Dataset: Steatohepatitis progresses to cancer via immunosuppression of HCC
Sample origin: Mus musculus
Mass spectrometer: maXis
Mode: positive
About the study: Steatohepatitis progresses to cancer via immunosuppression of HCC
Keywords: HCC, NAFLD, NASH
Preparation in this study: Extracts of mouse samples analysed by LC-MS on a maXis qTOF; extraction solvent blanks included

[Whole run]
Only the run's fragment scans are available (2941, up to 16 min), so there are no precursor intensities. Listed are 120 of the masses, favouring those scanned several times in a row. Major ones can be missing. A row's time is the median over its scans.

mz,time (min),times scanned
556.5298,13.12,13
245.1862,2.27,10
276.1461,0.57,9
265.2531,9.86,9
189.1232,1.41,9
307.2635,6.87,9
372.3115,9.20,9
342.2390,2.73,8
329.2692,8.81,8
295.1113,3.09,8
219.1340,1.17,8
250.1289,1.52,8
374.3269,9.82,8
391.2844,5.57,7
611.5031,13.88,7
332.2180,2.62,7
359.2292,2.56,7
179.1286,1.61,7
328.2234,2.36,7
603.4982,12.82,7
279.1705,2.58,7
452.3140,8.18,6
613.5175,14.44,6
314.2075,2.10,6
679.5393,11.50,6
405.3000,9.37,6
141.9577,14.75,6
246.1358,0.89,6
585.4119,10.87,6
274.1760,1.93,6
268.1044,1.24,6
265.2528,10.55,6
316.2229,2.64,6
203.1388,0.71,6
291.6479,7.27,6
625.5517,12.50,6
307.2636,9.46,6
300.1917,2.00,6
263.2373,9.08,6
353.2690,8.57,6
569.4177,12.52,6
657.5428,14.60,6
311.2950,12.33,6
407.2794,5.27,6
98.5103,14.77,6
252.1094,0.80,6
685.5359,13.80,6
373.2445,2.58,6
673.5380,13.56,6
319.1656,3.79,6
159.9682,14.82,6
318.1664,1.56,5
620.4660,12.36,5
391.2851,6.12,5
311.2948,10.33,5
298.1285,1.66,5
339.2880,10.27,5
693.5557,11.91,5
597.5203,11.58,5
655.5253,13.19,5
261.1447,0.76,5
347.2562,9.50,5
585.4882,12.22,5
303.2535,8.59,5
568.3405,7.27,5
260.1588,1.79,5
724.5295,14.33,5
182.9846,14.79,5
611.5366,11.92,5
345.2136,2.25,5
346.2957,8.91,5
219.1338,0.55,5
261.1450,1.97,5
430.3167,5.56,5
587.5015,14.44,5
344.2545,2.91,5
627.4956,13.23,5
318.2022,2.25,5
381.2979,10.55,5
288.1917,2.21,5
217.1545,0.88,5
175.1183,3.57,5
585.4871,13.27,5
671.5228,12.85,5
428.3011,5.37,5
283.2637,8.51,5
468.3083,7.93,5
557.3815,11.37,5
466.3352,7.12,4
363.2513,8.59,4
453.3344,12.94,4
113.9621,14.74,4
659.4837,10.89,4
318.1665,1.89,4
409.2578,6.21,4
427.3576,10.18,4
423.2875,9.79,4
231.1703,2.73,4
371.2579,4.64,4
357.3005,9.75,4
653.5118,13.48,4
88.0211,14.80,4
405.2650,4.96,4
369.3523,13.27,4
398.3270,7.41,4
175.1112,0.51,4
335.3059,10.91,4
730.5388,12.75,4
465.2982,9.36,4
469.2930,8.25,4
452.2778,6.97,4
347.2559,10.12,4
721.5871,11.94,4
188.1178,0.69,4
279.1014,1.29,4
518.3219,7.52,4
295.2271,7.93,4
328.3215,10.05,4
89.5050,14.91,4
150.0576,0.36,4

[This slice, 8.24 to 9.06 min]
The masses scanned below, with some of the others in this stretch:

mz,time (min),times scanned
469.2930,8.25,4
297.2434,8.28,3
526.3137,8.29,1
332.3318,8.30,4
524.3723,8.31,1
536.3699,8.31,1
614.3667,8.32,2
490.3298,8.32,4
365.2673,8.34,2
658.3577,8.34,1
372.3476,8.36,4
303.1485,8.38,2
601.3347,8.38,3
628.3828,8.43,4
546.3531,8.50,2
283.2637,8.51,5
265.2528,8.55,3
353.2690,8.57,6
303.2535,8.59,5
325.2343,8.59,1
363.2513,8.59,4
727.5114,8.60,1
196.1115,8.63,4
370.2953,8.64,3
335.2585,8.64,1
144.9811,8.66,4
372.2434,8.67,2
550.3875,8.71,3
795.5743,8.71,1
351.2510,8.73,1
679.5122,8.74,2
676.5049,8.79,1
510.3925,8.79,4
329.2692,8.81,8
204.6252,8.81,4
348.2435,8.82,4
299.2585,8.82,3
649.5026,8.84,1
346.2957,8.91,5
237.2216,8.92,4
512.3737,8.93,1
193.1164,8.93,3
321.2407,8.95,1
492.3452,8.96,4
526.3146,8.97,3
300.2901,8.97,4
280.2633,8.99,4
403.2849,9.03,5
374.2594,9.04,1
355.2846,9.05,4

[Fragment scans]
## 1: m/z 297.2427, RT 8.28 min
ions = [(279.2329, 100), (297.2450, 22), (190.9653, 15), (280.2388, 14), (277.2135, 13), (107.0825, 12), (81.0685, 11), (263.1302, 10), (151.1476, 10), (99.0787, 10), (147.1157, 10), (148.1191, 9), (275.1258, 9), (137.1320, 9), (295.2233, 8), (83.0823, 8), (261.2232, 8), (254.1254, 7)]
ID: Composition C18H33O3+; not identified further.

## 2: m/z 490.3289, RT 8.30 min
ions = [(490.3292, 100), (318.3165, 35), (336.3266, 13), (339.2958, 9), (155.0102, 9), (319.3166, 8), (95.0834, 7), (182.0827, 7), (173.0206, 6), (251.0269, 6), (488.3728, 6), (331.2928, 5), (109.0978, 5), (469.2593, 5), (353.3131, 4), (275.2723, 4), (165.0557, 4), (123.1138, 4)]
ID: Best ion formula, uncertain: C25H49NO6P+. A better scan would help confirm this.

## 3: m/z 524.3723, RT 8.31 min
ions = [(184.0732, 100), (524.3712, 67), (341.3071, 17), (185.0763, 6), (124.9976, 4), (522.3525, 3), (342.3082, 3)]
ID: Composition C26H55NO7P+; not identified further. (p = 1.00). Likely class: Glycerophospholipids.
Assigned peaks: 184.0732 C5H15NO4P+ | 341.3071 C24H39N+• | 524.3712 precursor

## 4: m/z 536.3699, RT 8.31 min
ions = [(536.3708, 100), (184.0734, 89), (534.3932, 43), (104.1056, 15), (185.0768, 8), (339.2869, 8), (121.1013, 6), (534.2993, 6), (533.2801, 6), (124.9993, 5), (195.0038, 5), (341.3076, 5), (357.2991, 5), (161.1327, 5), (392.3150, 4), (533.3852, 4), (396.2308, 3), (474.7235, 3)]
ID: [M+H]+ of LPC 19:1, C27H54NO7P (rule-based lipid annotation).
Assigned peaks: 104.1056 C5H14NO+ | 121.1013 C9H13+ | 124.9993 C2H6O4P+ | 161.1327 C12H17+ | 184.0734 C5H15NO4P+ | 195.0038 C5H8O6P+ | 339.2869 C21H39O3+ | 357.2991 C21H41O4+ | 392.3150 C24H42NO3+ | 536.3708 precursor

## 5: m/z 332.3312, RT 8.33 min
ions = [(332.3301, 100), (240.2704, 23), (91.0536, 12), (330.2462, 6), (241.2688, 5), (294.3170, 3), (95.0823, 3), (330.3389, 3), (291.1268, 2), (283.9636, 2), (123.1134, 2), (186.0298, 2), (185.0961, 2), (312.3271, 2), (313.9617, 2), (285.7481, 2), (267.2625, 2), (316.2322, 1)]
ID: Best ion formula, uncertain: C23H42N+.

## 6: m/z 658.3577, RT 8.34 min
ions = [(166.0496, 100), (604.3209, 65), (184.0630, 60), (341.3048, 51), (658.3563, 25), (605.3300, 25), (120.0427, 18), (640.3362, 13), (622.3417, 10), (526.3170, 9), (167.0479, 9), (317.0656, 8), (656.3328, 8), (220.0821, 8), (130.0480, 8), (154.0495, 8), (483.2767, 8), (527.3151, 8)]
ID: Small ions: 154.0495 C7H8NO3+.

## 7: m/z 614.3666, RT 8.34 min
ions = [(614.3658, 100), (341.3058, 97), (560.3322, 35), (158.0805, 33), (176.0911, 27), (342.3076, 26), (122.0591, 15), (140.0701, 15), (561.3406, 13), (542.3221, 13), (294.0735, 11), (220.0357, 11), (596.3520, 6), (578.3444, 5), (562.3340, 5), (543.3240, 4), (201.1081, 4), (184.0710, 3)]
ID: Losses from the precursor: 3 H2O to 560.3322. Small ions: 158.0805 C7H12NO3+, 140.0701 C7H10NO2+.

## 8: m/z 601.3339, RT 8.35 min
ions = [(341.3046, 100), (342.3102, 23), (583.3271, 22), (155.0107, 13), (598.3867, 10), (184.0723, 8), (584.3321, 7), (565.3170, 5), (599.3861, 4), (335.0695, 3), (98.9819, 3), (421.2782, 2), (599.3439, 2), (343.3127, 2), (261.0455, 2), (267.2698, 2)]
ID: Likely the lipid LPI 18:0 (C27H53O12P, [M+H]+). (p = 0.77).
Assigned peaks: 155.0107 C3H8O5P+ | 341.3046 C21H41O3+

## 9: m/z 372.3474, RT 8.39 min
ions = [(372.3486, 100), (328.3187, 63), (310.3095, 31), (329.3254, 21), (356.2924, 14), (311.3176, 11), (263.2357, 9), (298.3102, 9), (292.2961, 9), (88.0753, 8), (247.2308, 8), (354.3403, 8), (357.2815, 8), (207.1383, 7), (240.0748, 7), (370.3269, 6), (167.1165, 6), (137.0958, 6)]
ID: Small ions: 137.0958 C9H13O+, 88.0753 C4H10NO+.

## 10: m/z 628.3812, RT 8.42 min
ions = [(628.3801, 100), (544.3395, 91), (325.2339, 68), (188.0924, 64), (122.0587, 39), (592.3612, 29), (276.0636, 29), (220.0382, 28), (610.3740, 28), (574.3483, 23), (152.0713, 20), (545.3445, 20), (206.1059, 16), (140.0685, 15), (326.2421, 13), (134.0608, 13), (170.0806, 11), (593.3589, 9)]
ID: Losses from the precursor: 3 H2O to 574.3483. Small ions: 170.0806 C8H12NO3+.

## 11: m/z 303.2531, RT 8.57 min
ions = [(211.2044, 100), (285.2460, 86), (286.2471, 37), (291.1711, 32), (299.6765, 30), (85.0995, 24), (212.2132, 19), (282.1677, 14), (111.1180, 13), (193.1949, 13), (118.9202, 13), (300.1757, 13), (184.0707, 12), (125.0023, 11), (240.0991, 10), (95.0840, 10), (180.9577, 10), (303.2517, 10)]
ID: Tentatively the lipid MG 14:0 (C17H34O4, [M+H]+).

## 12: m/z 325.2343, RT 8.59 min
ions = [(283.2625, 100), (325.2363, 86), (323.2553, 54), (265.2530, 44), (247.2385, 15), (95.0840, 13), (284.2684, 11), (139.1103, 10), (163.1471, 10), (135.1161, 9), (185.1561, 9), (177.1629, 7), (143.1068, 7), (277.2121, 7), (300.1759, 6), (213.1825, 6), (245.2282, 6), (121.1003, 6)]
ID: Comes out with scan 11, and together they fit one molecule, C17H34O4, as [M+H]+ there and [M+Na]+ here. Without that clue: Small ions: 121.1003 C9H13+.

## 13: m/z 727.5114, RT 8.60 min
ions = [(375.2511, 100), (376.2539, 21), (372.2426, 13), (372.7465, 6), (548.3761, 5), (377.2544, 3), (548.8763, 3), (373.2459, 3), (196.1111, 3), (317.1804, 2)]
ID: Composition C42H72NaO8+; not identified further. (p = 0.96).
Assigned peaks: 372.2426 C27H32O+• | 375.2511 C23H35O4+

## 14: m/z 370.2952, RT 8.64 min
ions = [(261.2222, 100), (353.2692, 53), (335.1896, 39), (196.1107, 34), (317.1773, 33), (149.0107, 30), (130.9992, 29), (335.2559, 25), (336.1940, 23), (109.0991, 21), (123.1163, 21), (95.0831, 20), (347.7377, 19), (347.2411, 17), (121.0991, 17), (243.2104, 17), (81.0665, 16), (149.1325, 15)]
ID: Best ion formula, uncertain: C21H40NO4+. A better scan would help confirm this.

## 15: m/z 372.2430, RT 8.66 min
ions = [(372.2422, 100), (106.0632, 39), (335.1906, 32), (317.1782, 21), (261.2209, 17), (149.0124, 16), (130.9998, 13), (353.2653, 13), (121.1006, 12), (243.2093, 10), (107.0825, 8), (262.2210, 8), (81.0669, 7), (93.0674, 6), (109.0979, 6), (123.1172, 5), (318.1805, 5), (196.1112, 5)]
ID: Small ions: 121.1006 C9H13+.

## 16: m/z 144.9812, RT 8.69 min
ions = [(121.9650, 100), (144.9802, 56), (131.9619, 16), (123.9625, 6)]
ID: Likely inorganic or metal-containing ion. (p = 0.80)

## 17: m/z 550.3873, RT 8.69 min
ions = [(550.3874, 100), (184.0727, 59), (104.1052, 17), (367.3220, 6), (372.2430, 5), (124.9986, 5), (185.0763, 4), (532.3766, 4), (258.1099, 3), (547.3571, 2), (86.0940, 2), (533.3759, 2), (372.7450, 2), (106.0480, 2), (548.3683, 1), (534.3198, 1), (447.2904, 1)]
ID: Level 3: LPC 20:1 | C28H56NO7P | [M+H]+.
Assigned peaks: 124.9986 C2H6O4P+ | 184.0727 C5H15NO4P+ | 258.1099 C8H21NO6P+ | 367.3220 C26H41N+• | 550.3874 precursor

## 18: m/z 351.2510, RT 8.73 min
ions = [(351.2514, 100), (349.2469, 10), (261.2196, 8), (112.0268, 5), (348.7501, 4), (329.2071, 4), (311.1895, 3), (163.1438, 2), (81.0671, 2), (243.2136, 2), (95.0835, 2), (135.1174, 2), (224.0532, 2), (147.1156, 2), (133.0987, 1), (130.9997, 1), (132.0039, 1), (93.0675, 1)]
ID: Small ions: 163.1438 C7H19N2O2+, 147.1156 C11H15+.

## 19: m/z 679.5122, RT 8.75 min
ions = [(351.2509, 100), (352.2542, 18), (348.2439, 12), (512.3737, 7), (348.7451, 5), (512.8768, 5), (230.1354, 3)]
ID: Tentatively the lipid MG 16:1 (C19H36O4, [2M+Na]+). Another ion of the same compound would help confirm this. (p = 0.64).
Assigned peaks: 348.2439 C25H32O+• | 351.2509 C21H35O4+

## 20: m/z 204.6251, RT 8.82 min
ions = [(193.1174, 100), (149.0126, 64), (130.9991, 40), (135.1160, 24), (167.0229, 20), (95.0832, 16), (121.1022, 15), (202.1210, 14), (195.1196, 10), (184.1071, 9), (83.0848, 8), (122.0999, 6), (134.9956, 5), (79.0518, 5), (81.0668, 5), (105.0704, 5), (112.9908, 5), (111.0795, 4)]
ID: Unassigned.

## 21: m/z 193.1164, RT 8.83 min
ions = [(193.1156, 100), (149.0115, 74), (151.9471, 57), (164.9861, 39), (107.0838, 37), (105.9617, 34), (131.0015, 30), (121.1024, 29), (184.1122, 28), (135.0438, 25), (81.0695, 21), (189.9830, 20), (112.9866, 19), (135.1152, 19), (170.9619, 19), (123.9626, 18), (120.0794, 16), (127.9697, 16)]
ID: Unknown.

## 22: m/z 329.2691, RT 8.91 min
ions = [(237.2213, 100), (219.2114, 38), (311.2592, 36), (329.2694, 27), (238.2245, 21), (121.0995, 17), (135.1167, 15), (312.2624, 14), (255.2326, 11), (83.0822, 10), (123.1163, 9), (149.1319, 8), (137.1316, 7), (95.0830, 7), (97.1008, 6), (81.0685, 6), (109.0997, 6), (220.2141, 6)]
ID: Appears at about the same time as scan 19, and the two masses fit one molecule, C19H36O4, as [2M+Na]+ there and [M+H]+ here. So this ion is probably C19H37O4+.

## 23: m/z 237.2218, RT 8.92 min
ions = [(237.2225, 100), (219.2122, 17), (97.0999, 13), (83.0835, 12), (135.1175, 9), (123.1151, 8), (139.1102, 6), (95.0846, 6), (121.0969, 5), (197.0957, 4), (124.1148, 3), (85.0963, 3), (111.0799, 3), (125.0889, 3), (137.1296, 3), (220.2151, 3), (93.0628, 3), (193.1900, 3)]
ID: Small ions: 111.0799 C7H11O+, 95.0846 C7H11+.

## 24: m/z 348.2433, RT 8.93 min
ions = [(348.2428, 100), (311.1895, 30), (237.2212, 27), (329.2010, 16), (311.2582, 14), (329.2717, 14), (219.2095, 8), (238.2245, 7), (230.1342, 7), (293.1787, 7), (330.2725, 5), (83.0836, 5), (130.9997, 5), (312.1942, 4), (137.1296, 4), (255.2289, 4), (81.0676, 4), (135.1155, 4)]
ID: Small ions: 135.1155 C10H15+.

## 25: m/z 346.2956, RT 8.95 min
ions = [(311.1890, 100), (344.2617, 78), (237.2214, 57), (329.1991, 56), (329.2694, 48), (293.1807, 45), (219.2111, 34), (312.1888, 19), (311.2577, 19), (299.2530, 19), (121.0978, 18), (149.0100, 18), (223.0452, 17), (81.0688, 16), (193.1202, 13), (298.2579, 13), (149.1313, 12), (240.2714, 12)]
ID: Losses from the precursor: H2O + NH3 to 311.2577. Small ions: 81.0688 C6H9+.

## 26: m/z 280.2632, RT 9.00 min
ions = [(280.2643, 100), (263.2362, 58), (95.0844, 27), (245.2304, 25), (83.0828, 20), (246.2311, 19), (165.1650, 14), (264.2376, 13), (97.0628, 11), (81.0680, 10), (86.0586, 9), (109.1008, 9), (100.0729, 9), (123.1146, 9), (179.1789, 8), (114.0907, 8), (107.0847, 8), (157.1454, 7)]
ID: Losses from the precursor: NH3 to 263.2362. Small ions: 114.0907 C6H12NO+, 109.1008 C8H13+, 107.0847 C8H11+, 95.0844 C7H11+.

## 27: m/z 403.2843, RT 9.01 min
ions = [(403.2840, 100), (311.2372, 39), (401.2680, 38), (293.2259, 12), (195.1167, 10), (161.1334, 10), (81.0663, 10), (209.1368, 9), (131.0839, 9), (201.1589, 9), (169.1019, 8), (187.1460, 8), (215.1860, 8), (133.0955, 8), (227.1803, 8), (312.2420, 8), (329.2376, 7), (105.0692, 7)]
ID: Composition C25H39O4+; not identified further.

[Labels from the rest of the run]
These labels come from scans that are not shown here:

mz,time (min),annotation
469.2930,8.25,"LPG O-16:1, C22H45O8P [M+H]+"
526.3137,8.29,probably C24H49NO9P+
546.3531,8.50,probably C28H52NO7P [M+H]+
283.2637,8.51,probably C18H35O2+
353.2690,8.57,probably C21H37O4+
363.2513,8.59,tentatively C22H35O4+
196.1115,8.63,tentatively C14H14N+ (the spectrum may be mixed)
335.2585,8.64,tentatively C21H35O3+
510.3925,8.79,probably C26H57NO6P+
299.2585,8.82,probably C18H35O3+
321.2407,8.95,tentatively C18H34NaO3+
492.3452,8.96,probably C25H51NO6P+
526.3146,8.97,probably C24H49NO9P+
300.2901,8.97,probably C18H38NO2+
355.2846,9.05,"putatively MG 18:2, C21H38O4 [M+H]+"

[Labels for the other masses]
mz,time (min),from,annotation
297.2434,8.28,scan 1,probably C18H33O3+
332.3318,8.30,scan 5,tentatively C23H42N+
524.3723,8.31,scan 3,C26H55NO7P+
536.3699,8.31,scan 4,"LPC 19:1, C27H54NO7P [M+H]+"
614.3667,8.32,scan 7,unlabelled
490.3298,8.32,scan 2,tentatively C25H49NO6P+
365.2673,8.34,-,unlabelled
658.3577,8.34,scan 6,unlabelled
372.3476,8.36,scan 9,unlabelled
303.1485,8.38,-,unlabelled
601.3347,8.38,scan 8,"likely LPI 18:0, C27H53O12P [M+H]+"
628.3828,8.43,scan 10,unlabelled
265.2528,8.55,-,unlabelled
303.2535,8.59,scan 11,"tentatively MG 14:0, C17H34O4 [M+H]+"
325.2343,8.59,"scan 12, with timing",probably [M+Na]+ of the molecule that gives 303.2535 (tentatively MG 14:0)
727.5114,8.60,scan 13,C42H72NaO8+
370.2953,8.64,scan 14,tentatively C21H40NO4+
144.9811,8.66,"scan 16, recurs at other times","probably an inorganic or metal-containing ion (perhaps background, or a peak's tail)"
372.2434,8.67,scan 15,unlabelled
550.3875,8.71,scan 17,"LPC 20:1, C28H56NO7P [M+H]+"
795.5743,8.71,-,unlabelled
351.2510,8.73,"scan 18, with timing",probably [M+Na]+ of the molecule that gives 679.5122 (tentatively MG 16:1)
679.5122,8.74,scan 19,"tentatively MG 16:1, C19H36O4 [2M+Na]+"
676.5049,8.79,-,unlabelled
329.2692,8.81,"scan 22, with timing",probably [M+H]+ of the molecule that gives 679.5122 (tentatively MG 16:1)
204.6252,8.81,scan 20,unlabelled
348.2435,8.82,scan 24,unlabelled
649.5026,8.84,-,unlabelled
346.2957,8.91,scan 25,unlabelled
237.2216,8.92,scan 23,unlabelled
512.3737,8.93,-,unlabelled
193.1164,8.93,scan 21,unlabelled
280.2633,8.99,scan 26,unlabelled
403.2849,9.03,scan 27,probably C25H39O4+
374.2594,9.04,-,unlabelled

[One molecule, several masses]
- At 8.59 min, 2 masses probably come from one molecule, tentatively MG 14:0 (C17H34O4): 303.2535 [M+H]+ and 325.2343 [M+Na]+.
- At 8.74 min, 3 masses probably come from one molecule, tentatively MG 16:1 (C19H36O4): 679.5122 [2M+Na]+, 329.2692 [M+H]+ and 351.2510 [M+Na]+.